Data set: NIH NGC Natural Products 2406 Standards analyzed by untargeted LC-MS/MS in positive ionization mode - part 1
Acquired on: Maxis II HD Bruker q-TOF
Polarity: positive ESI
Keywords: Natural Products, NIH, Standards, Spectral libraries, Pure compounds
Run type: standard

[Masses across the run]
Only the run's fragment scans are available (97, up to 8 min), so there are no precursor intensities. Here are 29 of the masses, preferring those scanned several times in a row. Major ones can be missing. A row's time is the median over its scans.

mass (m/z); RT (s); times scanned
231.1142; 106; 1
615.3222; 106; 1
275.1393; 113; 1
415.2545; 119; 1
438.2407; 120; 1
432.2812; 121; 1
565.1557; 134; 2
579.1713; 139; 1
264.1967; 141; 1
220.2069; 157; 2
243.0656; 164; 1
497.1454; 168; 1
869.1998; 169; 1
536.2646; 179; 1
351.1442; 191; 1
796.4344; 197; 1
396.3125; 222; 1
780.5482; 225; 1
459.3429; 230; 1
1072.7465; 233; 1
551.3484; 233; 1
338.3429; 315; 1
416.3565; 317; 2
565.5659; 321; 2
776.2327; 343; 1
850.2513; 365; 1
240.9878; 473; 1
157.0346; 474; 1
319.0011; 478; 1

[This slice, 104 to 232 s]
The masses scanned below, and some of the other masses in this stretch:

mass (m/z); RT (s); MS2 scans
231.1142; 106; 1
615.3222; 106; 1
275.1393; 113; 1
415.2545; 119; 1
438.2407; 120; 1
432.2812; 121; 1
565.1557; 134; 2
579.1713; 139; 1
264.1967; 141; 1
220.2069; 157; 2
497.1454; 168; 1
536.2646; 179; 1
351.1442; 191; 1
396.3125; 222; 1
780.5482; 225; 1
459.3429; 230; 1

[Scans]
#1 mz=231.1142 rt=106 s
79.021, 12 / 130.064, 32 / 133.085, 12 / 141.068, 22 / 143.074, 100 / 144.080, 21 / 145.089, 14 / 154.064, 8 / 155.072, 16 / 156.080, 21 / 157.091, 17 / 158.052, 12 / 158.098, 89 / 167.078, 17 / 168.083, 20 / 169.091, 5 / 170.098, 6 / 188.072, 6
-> [M+H]+ of C13H14N2O2, probably Tetrahydroharman-3-carboxylic acid, CC1NC(C(=O)O)Cc2c1[nH]c1ccccc21.
Fragment ions: 188.072: C11H10NO2+; 170.098: C12H12N+; 168.083: C12H10N+; 158.098: C11H12N+; 156.080: C11H10N+; 154.064: C11H8N+; 141.068: C11H9+; 130.064: C9H8N+ indolylmethyl (quinolinium)
Candidates for C13H14N2O2 [M+H]+, with the chance of each: Tetrahydroharman-3-carboxylic acid, CC1NC(C(=O)O)Cc2c1[nH]c1ccccc21, p=0.83; none of these, p=0.17

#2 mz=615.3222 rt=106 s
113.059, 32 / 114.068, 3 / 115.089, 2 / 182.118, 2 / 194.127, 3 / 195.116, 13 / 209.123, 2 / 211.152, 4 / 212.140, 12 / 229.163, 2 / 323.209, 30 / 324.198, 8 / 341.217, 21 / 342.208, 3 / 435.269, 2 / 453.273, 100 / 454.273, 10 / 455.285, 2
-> Tentatively CC(=CC(=O)NCCCC1NC(=O)C(CCCNC(=O)C=C(C)CCOC2OC(CO)C(O)C(O)C2O)NC1=O)CCO or a related isomer (C28H46N4O11, [M+H]+). Likely class: Fatty Acyls.
Fragment ions: 453.273: C22H37N4O6+; 324.198: C21H26NO2+; 212.140: C10H18N3O2+; 195.116: C15H15+; 113.059: C6H9O2+

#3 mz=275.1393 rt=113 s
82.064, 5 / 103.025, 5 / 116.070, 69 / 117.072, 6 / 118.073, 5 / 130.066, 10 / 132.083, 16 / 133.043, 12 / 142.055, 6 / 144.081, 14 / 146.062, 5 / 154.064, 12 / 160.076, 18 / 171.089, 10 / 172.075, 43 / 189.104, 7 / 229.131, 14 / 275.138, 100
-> Tentative composition C15H19N2O3+.
Fragment ions: 275.138: C15H19N2O3+ precursor; 229.131: C14H17N2O+; 189.104: C11H13N2O+; 172.075: C11H10NO+; 160.076: C10H10NO+; 154.064: C11H8N+; 144.081: C10H10N+; 130.066: C9H8N+; 116.070: C5H10NO2+; 82.064: C5H8N+

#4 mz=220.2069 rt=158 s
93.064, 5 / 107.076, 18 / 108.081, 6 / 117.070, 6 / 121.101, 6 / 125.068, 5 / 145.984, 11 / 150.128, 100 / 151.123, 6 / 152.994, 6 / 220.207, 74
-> Tentative composition C15H26N+.
Fragment ions: 220.207: C15H26N+ precursor; 150.128: C10H16N+; 121.101: C9H13+; 117.070: C9H9+

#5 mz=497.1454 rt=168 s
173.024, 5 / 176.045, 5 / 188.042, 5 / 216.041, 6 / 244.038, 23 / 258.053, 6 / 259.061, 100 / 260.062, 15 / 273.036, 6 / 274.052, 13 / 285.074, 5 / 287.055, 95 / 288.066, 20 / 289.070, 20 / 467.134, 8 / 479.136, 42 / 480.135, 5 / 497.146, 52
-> Tentatively COc1cc(C2Oc3c(OC)cc4c(=O)c5c(OC)cccc5oc4c3OC2CO)cc(OC)c1O or a related isomer (C26H24O10, [M+H]+).
Fragment ions: 497.146: C26H25O10+ precursor; 479.136: C26H23O9+; 467.134: C25H23O9+; 289.070: C15H13O6+; 287.055: C15H11O6+; 285.074: C16H13O5+; 259.061: C14H11O5+

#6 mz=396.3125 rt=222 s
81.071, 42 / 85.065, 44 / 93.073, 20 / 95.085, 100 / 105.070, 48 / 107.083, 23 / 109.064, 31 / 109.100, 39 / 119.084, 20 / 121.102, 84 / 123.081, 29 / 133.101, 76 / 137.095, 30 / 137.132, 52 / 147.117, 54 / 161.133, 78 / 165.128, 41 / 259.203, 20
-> Ion C23H42NO4+, likely [M+NH4]+ of C23H38O4; structure open.
Fragment ions: 165.128: C11H17O+; 161.133: C12H17+; 147.117: C11H15+; 137.132: C10H17+; 137.095: C9H13O+; 133.101: C10H13+; 123.081: C8H11O+; 121.102: C9H13+; 119.084: C9H11+; 109.100: C8H13+; 109.064: C7H9O+; 105.070: C8H9+; 95.085: C7H11+; 85.065: C5H9O+; 81.071: C6H9+

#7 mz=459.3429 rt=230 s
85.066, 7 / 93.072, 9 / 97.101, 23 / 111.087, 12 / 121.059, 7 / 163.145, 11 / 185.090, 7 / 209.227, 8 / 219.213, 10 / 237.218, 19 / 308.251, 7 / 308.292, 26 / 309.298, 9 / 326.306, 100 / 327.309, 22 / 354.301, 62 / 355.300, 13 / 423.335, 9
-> Tentative composition C24H47N2O6+.
Fragment ions: 354.301: C21H40NO3+; 326.306: C20H40NO2+; 308.292: C20H38NO+; 219.213: C16H27+; 209.227: C15H29+; 185.090: C8H13N2O3+; 163.145: C7H19N2O2+; 121.059: C3H9N2O3+; 97.101: C7H13+; 85.066: C5H9O+

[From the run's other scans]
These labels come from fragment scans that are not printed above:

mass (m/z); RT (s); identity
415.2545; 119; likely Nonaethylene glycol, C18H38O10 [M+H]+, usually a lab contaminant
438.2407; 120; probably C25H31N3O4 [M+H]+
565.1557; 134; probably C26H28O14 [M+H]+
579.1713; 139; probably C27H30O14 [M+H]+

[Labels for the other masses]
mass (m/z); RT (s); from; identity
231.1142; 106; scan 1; likely Tetrahydroharman-3-carboxylic acid, C13H14N2O2 [M+H]+
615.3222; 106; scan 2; tentatively CC(=CC(=O)NCCCC1NC(=O)C(CCCNC(=O)C=C(C)CCOC2OC(CO)C(O)C(O)C2O)NC1=O)CCO or an isomer, C28H46N4O11 [M+H]+
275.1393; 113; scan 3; tentatively C15H19N2O3+
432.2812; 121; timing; probably [M+NH4]+ of the molecule that gives 415.2545 (likely Nonaethylene glycol), usually a lab contaminant
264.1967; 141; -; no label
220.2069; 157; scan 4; tentatively C15H26N+
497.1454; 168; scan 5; tentatively COc1cc(C2Oc3c(OC)cc4c(=O)c5c(OC)cccc5oc4c3OC2CO)cc(OC)c1O or an isomer, C26H24O10 [M+H]+
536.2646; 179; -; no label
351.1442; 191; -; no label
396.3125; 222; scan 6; probably C23H38O4 [M+NH4]+
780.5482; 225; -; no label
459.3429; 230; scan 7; tentatively C24H47N2O6+

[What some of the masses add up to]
- At 119 s, 2 masses probably come from one molecule, likely Nonaethylene glycol (C18H38O10), usually a lab contaminant: 415.2545 [M+H]+ and 432.2812 [M+NH4]+.